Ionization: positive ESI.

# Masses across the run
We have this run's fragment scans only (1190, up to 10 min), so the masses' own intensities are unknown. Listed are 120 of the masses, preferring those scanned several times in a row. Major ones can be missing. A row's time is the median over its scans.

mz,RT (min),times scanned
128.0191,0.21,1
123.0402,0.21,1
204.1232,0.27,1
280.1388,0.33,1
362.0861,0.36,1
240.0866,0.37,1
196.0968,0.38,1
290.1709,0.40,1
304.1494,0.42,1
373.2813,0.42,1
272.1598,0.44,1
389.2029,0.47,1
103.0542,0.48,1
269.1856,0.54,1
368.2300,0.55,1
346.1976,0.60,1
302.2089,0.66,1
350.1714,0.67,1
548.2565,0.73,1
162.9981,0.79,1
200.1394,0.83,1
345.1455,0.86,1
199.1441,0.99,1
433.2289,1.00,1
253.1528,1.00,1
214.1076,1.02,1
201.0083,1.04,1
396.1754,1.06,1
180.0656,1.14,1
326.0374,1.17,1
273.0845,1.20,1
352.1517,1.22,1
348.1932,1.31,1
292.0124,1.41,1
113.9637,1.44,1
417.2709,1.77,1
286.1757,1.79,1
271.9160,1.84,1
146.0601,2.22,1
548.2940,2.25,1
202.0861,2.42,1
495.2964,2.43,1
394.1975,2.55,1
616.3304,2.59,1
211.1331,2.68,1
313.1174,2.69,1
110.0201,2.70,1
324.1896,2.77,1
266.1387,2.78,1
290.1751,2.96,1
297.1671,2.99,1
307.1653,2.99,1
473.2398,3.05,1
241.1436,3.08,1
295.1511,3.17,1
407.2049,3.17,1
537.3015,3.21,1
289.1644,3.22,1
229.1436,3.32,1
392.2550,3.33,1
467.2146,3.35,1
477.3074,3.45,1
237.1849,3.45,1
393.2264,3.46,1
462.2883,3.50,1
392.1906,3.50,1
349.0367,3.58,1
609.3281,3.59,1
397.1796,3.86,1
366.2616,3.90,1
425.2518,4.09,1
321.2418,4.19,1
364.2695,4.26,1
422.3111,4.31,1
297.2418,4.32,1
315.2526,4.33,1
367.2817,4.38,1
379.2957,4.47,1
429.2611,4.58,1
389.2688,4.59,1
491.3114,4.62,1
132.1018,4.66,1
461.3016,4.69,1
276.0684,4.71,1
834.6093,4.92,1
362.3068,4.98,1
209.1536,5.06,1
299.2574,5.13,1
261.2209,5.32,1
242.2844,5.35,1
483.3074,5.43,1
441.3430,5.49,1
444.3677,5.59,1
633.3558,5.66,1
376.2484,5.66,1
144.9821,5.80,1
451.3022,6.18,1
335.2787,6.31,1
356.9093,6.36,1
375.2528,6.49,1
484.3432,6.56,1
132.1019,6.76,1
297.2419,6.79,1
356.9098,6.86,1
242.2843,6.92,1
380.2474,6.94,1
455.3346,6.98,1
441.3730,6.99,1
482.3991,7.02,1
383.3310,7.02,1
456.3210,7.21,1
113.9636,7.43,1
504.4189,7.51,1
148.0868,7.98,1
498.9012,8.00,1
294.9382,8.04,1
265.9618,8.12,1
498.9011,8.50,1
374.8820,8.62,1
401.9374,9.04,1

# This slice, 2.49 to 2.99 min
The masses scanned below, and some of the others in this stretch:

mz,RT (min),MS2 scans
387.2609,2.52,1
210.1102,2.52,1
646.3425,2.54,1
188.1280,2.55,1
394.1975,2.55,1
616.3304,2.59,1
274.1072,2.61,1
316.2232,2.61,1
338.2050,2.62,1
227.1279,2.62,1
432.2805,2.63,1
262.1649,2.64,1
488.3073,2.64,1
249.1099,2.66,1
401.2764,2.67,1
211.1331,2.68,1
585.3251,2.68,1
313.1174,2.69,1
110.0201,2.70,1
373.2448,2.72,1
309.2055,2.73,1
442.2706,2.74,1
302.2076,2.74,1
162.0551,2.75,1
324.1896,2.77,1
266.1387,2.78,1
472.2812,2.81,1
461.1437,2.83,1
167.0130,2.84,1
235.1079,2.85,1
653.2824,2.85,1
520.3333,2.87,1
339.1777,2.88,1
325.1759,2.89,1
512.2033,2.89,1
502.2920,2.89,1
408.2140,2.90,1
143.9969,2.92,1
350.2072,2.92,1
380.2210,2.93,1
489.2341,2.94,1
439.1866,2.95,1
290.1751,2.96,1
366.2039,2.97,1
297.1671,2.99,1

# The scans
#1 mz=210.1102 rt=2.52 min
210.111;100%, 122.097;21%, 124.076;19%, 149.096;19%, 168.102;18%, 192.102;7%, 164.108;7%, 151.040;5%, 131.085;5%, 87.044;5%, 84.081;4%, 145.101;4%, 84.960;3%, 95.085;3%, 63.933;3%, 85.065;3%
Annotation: Likely formula C9H17NO3 ([M+Na]+, ion C9H17NNaO3+). Class: Fatty Acyls. This ion alone may not settle the call.
Peak assignments: 210.111 precursor; 168.102 C9H14NO2+; 124.076 C7H10NO+; 122.097 C8H12N+; 95.085 C7H11+; 87.044 C4H7O2+; 85.065 C5H9O+; 84.081 C5H10N+

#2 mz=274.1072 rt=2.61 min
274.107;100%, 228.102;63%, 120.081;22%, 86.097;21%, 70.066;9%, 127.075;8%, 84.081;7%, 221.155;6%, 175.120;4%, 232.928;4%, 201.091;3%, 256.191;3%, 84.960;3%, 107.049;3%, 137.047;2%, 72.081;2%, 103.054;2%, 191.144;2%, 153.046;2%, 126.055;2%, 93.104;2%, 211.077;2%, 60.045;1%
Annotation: Likely formula C15H15NO4 ([M+H]+, ion C15H16NO4+). Class: Carboxylic acids and derivatives.
Peak assignments: 274.107 precursor; 228.102 C14H14NO2+ loss of CH2O2; 201.091 C13H13O2+ loss of C2H3NO2; 127.075 C7H11O2+; 120.081 C8H10N+; 84.081 C5H10N+; 70.066 C4H8N+

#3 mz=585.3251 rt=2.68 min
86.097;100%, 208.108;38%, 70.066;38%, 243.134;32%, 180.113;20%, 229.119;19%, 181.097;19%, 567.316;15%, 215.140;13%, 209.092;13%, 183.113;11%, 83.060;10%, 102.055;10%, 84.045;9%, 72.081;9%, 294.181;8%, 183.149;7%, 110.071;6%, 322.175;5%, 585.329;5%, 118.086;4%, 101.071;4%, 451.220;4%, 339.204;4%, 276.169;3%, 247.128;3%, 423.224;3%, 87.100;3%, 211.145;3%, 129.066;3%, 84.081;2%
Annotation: Likely formula C26H44N6O9 ([M+H]+, ion C26H45N6O9+). Class: Polypeptides.
Peak assignments: 585.329 precursor; 567.316 C26H43N6O8+ loss of H2O; 294.181 C15H24N3O3+; 243.134 C11H19N2O4+; 215.140 C10H19N2O3+; 209.092 C10H13N2O3+; 208.108 C10H14N3O2+; 183.149 C10H19N2O+; 183.113 C9H15N2O2+; 181.097 C9H13N2O2+; 180.113 C9H14N3O+; 118.086 C5H12NO2+; 110.071 C5H8N3+; 102.055 C4H8NO2+; 101.071 C4H9N2O+; 86.097 C5H12N+; 84.045 C4H6NO+; 83.060 C4H7N2+; 72.081 C4H10N+; 70.066 C4H8N+
Possible structures for C26H44N6O9 [M+H]+ (probability): CC(C)CC(NC(=O)C1CCCN1C(=O)C(N)CCC(N)=O)C(=O)NC(CCC(=O)O)C(=O)NC(C(=O)O)C(C)C (in silico), p=0.15; other, p=0.85

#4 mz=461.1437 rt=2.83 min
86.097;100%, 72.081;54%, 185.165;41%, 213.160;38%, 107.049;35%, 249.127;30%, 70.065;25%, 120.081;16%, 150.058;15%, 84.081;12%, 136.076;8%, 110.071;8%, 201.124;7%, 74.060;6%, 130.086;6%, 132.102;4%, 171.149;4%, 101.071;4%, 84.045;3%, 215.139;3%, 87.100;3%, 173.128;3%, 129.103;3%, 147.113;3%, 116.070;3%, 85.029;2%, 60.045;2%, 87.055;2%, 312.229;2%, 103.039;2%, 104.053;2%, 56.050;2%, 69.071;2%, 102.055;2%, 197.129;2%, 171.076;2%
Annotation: Small ions: 136.076 C8H10NO+, 130.086 C6H12NO2+, 120.081 C8H10N+, 110.071 C5H8N3+, 107.049 C7H7O+, 86.097 C5H12N+, 84.081 C5H10N+, 74.060 C3H8NO+, 72.081 C4H10N+, 70.065 C4H8N+. Often a marker: 120.081 (phenylalanine immonium), 86.097 (leucine or isoleucine immonium), 70.065 (proline immonium); isomers are possible. Formula: undetermined. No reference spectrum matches.

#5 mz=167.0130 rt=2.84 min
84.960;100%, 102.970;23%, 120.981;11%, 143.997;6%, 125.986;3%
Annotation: Reads as inorganic or metal-containing ion.

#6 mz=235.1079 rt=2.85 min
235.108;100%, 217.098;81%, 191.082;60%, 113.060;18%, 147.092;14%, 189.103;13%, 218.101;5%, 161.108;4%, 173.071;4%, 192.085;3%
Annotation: [M+H]+ of C12H14N2O3; best candidate, uncertain: 4-(2-hydroxyethyl)-6,7-dimethyl-1H-quinoxaline-2,3-dione, Cc1cc2[nH]c(=O)c(=O)n(CCO)c2cc1C.
Peak assignments: 235.108 precursor; 217.098 C12H13N2O2+ loss of H2O; 191.082 C10H11N2O2+ loss of C2H4O; 189.103 C11H13N2O+ loss of CH2O2; 173.071 C10H9N2O+ loss of C2H6O2; 161.108 C10H13N2+ loss of C2H2O3; 147.092 C9H11N2+ loss of C3H4O3; 113.060 C6H9O2+
Possible structures for C12H14N2O3 [M+H]+ (probability): 4-(2-hydroxyethyl)-6,7-dimethyl-1H-quinoxaline-2,3-dione, Cc1cc2[nH]c(=O)c(=O)n(CCO)c2cc1C, p=0.56; other, p=0.44

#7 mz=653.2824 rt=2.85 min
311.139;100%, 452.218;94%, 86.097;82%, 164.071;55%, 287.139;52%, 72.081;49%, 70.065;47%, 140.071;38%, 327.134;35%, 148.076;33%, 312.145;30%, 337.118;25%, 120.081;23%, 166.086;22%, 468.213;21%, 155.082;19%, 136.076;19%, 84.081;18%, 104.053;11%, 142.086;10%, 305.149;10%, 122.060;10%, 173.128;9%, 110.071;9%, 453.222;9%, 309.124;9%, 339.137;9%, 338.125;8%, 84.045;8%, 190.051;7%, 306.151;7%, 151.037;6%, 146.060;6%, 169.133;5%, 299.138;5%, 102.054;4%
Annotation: Small ions: 155.082 C7H11N2O2+, 140.071 C7H10NO2+, 122.060 C7H8NO+, 120.081 C8H10N+, 110.071 C5H8N3+, 86.097 C5H12N+, 84.081 C5H10N+, 84.045 C4H6NO+, 72.081 C4H10N+, 70.065 C4H8N+. Often a marker: 120.081 (phenylalanine immonium), 86.097 (leucine or isoleucine immonium), 84.081 (lysine or pipecolate immonium); isomers are possible. Tentative formulas, best first: C36H40F3N2O6+ 0.38. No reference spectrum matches.

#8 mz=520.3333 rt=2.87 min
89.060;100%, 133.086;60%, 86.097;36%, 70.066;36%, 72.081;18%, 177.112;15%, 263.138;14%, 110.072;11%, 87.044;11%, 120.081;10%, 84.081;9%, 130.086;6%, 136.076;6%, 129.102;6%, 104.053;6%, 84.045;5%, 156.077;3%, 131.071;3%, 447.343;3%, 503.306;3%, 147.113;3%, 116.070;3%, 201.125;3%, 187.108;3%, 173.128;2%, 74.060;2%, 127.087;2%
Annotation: Ion formula probably C22H50NO12+.
Peak assignments: 177.112 C8H17O4+; 133.086 C6H13O3+; 89.060 C4H9O2+; 87.044 C4H7O2+

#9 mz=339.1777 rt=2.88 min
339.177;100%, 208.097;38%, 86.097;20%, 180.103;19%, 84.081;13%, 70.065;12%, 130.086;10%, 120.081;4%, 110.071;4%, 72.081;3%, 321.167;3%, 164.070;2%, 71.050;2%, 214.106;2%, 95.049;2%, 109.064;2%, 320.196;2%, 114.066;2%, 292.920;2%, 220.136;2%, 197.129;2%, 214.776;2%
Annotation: Tentative formulas, best first: C14H23N6O4+ 0.70; C13H27N2O8+ 0.10. Top candidate: [M+H]+ of C14H22N6O4. If C14H23N6O4+: assigned product ions: 321.167 C14H21N6O3+, 208.097 C11H14NO3+, 197.129 C10H17N2O2+, 180.103 C10H14NO2+, 164.070 C9H10NO2+, 130.086 C6H12NO2+, 120.081 C8H10N+, 114.066 C4H8N3O+, 110.071 C5H8N3+, 109.064 C7H9O+, 95.049 C6H7O+, 86.097 C5H12N+, 84.081 C5H10N+, 72.081 C4H10N+, 71.050 C4H7O+, 70.065 C4H8N+. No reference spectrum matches.

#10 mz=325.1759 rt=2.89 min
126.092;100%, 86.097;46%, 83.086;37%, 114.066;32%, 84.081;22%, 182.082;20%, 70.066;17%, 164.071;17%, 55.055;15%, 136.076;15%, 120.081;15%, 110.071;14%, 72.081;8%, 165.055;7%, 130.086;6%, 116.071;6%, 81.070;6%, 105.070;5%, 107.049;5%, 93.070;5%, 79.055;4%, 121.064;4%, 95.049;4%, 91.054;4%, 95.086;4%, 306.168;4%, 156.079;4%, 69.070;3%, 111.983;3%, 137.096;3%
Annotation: Ion formula probably C16H25N2O5+. This ion alone may not settle the call.
Peak assignments: 182.082 C9H12NO3+; 165.055 C9H9O3+; 164.071 C9H10NO2+; 136.076 C8H10NO+; 130.086 C6H12NO2+; 126.092 C7H12NO+; 120.081 C8H10N+; 107.049 C7H7O+; 105.070 C8H9+; 93.070 C7H9+; 86.097 C5H12N+; 84.081 C5H10N+; 83.086 C6H11+; 81.070 C6H9+; 79.055 C6H7+; 72.081 C4H10N+; 70.066 C4H8N+; 55.055 C4H7+

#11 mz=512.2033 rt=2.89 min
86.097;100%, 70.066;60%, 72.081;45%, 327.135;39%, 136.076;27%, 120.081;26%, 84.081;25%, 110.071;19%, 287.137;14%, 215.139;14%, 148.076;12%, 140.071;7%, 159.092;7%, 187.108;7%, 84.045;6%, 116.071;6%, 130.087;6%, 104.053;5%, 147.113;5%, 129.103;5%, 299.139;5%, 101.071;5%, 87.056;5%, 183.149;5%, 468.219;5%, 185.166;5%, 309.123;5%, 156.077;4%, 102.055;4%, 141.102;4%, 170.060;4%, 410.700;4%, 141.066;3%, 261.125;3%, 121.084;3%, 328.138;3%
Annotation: Ion formula probably C26H30N3O8+. A better scan would help confirm this.
Peak assignments: 327.135 C18H19N2O4+; 309.123 C18H17N2O3+; 299.139 C17H19N2O3+; 287.137 C13H21NO6+•; 215.139 C10H19N2O3+; 187.108 C8H15N2O3+; 185.166 C10H21N2O+; 183.149 C10H19N2O+; 159.092 C10H11N2+; 156.077 C6H10N3O2+; 148.076 C9H10NO+; 147.113 C6H15N2O2+; 140.071 C7H10NO2+; 136.076 C8H10NO+; 130.087 C6H12NO2+; 129.103 C6H13N2O+; 120.081 C8H10N+; 116.071 C5H10NO2+; 110.071 C5H8N3+; 101.071 C4H9N2O+; 87.056 C3H7N2O+; 86.097 C5H12N+; 84.081 C5H10N+; 84.045 C4H6NO+; 72.081 C4H10N+; 70.066 C4H8N+

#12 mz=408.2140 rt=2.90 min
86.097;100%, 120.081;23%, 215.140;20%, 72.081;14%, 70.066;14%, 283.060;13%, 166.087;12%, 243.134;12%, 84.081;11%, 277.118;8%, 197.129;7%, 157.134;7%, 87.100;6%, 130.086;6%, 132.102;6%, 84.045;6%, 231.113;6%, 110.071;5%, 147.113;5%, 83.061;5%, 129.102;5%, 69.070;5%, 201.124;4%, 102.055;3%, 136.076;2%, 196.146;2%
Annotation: [M+H]+ of C20H29N3O6; a weak lead is Ile-Glu-Phe, CCC(C)C(N)C(=O)NC(CCC(=O)O)C(=O)NC(Cc1ccccc1)C(=O)O or something close to it.
Peak assignments: 277.118 C14H17N2O4+; 243.134 C11H19N2O4+; 231.113 C13H15N2O2+; 215.140 C10H19N2O3+; 201.124 C9H17N2O3+; 197.129 C10H17N2O2+; 166.087 C9H12NO2+; 157.134 C8H17N2O+; 147.113 C6H15N2O2+; 132.102 C6H14NO2+; 130.086 C6H12NO2+; 129.102 C6H13N2O+; 120.081 C8H10N+; 110.071 C5H8N3+; 86.097 C5H12N+; 84.081 C5H10N+; 84.045 C4H6NO+; 83.061 C4H7N2+; 72.081 C4H10N+; 70.066 C4H8N+; 69.070 C5H9+
Possible structures for C20H29N3O6 [M+H]+ (probability): Ile-Glu-Phe, CCC(C)C(N)C(=O)NC(CCC(=O)O)C(=O)NC(Cc1ccccc1)C(=O)O, p=0.34; Leu-Glu-Phe, CC(C)CC(N)C(=O)NC(CCC(=O)O)C(=O)NC(Cc1ccccc1)C(=O)O, p=0.09; Glu-Ile-Phe, CCC(C)C(NC(=O)C(N)CCC(=O)O)C(=O)NC(Cc1ccccc1)C(=O)O, p=0.04; other, p=0.53

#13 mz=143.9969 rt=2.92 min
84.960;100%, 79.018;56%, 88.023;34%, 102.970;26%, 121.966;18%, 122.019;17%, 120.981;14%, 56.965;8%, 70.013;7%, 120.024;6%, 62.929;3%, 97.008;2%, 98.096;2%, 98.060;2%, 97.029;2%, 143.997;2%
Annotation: Reads as inorganic or metal-containing ion. A better scan would help confirm this.

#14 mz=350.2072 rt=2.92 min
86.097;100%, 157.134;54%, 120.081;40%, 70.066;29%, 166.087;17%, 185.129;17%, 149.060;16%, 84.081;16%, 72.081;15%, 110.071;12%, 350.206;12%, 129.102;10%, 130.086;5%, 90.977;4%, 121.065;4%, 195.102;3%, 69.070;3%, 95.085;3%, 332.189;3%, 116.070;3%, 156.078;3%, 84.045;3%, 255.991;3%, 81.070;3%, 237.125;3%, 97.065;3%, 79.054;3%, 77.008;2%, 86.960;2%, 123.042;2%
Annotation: Likely formula C18H27N3O4 ([M+H]+, ion C18H28N3O4+). Class: Polypeptides.
Peak assignments: 350.206 precursor; 185.129 C9H17N2O2+; 166.087 C9H12NO2+; 157.134 C8H17N2O+; 149.060 C9H9O2+; 130.086 C6H12NO2+; 129.102 C6H13N2O+; 120.081 C8H10N+; 110.071 C5H8N3+; 86.097 C5H12N+; 84.081 C5H10N+; 72.081 C4H10N+; 70.066 C4H8N+
Possible structures for C18H27N3O4 [M+H]+ (probability): Ala-Ile-Phe, CCC(C)C(NC(=O)C(C)N)C(=O)NC(Cc1ccccc1)C(=O)O, p=0.08; Leu-Ala-Phe, CC(C)CC(N)C(=O)NC(C)C(=O)NC(Cc1ccccc1)C(=O)O, p=0.05; other, p=0.87

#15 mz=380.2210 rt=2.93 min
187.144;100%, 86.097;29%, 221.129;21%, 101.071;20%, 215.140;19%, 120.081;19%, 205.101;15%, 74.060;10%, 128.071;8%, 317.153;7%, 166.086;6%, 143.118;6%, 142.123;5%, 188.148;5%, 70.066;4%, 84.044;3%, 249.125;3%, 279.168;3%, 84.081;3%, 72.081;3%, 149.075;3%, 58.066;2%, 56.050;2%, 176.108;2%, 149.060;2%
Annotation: Small ions: 143.118 C7H15N2O+, 128.071 C6H10NO2+, 120.081 C8H10N+, 101.071 C4H9N2O+, 86.097 C5H12N+, 74.060 C3H8NO+. Often a marker: 120.081 (phenylalanine immonium), 86.097 (leucine or isoleucine immonium); isomers are possible. Tentative formulas, best first: C16H34N3O5S+ 0.11. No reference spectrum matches.

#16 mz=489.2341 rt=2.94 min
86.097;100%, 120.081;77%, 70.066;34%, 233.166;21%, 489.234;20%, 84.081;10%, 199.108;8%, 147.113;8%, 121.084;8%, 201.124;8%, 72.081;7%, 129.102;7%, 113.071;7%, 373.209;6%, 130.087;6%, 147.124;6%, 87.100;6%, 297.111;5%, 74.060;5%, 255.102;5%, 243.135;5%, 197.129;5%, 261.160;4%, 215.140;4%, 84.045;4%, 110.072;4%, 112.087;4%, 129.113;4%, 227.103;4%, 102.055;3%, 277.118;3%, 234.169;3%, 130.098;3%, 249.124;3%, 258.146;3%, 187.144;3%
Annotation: Likely formula C24H32N4O7 ([M+H]+, ion C24H33N4O7+). A better scan would help confirm this.
Peak assignments: 489.234 precursor; 373.209 C16H29N4O6+; 261.160 C15H21N2O2+; 255.102 C16H15O3+; 243.135 C11H19N2O4+; 233.166 C14H21N2O+; 215.140 C10H19N2O3+; 201.124 C9H17N2O3+; 199.108 C9H15N2O3+; 197.129 C10H17N2O2+; 147.124 C5H15N4O+; 147.113 C6H15N2O2+; 130.087 C6H12NO2+; 129.102 C6H13N2O+; 120.081 C8H10N+; 113.071 C5H9N2O+; 86.097 C5H12N+; 84.081 C5H10N+; 84.045 C4H6NO+; 74.060 C3H8NO+; 72.081 C4H10N+; 70.066 C4H8N+

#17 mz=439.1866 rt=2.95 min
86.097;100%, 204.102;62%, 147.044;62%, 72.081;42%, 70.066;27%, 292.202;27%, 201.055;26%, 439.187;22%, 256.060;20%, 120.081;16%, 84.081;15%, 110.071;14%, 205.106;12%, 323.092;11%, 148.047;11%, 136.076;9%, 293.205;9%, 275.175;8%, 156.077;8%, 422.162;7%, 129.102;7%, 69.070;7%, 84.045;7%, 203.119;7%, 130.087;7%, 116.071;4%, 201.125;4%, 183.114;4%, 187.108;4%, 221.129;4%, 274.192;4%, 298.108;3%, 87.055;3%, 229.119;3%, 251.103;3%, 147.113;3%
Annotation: Likely formula C24H26N2O6 ([M+H]+, ion C24H27N2O6+). A better scan would help confirm this.
Peak assignments: 439.187 precursor; 422.162 C24H24NO6+ loss of NH3; 323.092 C19H15O5+; 275.175 C16H23N2O2+; 256.060 C14H10NO4+; 204.102 C12H14NO2+; 203.119 C12H15N2O+; 201.055 C12H9O3+; 147.044 C9H7O2+; 136.076 C8H10NO+; 130.087 C6H12NO2+; 129.102 C6H13N2O+; 120.081 C8H10N+; 116.071 C5H10NO2+; 86.097 C5H12N+; 84.081 C5H10N+; 84.045 C4H6NO+; 72.081 C4H10N+; 70.066 C4H8N+; 69.070 C5H9+

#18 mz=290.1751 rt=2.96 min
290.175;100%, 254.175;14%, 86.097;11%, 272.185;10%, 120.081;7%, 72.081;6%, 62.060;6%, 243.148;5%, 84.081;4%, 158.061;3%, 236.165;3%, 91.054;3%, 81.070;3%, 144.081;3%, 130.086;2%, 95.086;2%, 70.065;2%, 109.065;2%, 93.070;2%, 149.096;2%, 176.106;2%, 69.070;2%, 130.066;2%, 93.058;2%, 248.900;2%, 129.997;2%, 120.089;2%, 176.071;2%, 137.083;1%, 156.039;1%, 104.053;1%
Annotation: Ion formula probably C17H24NO3+.
Peak assignments: 290.175 precursor; 236.165 C14H22NO2+ loss of C3H2O; 176.071 C10H10NO2+; 158.061 C10H8NO+; 149.096 C10H13O+; 144.081 C10H10N+; 137.083 C8H11NO+•; 130.086 C6H12NO2+; 130.066 C9H8N+; 120.081 C8H10N+; 109.065 C7H9O+; 95.086 C7H11+; 93.070 C7H9+; 93.058 C6H7N+•; 91.054 C7H7+; 86.097 C5H12N+; 84.081 C5H10N+; 81.070 C6H9+; 72.081 C4H10N+; 70.065 C4H8N+; 69.070 C5H9+; 62.060 C2H8NO+

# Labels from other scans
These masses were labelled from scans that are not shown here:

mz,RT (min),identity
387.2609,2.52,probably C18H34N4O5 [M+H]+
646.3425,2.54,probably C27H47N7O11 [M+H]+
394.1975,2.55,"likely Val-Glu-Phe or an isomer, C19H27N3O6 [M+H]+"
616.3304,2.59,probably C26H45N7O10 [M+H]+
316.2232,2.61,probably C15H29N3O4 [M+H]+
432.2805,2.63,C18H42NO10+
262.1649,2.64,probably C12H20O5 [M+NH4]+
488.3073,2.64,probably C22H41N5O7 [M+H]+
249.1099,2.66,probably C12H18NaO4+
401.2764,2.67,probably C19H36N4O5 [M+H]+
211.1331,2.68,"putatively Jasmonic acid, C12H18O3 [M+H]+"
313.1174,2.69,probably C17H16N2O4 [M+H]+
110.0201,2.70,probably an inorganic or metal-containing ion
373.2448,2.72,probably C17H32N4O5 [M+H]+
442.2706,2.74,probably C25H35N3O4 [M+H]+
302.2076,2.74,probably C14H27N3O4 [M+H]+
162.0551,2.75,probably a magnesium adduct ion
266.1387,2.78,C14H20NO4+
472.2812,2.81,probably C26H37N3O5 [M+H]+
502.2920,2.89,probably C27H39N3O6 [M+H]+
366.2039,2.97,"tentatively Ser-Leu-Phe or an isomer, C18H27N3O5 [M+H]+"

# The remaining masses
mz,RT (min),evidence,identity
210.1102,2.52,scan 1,probably C9H17NO3 [M+Na]+
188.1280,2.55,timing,probably [M+H]+ of the molecule that gives 210.1102 (C9H17NO3)
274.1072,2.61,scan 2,probably C15H15NO4 [M+H]+
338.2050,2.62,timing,probably [M+Na]+ of the molecule that gives 316.2232 (C15H29N3O4)
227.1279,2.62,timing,probably [M+H-H2O]+ of the molecule that gives 262.1649 (C12H20O5)
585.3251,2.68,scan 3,probably C26H44N6O9 [M+H]+
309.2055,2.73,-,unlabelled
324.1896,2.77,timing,probably [M+Na]+ of the molecule that gives 302.2076 (C14H27N3O4)
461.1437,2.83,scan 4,unlabelled
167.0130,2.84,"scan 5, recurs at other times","probably an inorganic or metal-containing ion (perhaps background, or a peak's tail)"
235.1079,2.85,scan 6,"tentatively 4-(2-hydroxyethyl)-6,7-dimethyl-1H-quinoxaline-2,3-dione, C12H14N2O3 [M+H]+"
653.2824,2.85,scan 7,unlabelled
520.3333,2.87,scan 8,tentatively C22H50NO12+
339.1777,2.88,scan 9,unlabelled
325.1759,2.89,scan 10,tentatively C16H25N2O5+
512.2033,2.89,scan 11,tentatively C26H30N3O8+
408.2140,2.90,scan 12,"tentatively Ile-Glu-Phe or an isomer, C20H29N3O6 [M+H]+"
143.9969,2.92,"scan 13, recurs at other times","probably an inorganic or metal-containing ion (perhaps background, or a peak's tail)"
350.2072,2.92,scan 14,probably C18H27N3O4 [M+H]+
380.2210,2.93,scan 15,unlabelled
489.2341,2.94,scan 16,probably C24H32N4O7 [M+H]+
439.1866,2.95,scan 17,probably C24H26N2O6 [M+H]+
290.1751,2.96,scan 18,tentatively C17H24NO3+
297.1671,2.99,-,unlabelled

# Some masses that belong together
- At 2.52 min, 2 masses probably come from one molecule, C9H17NO3: 210.1102 [M+Na]+ and 188.1280 [M+H]+.
- At 2.61 min, 2 masses probably come from one molecule, C15H29N3O4: 316.2232 [M+H]+ and 338.2050 [M+Na]+.
- At 2.64 min, 2 masses probably come from one molecule, C12H20O5: 262.1649 [M+NH4]+ and 227.1279 [M+H-H2O]+.
- At 2.74 min, 2 masses probably come from one molecule, C14H27N3O4: 302.2076 [M+H]+ and 324.1896 [M+Na]+.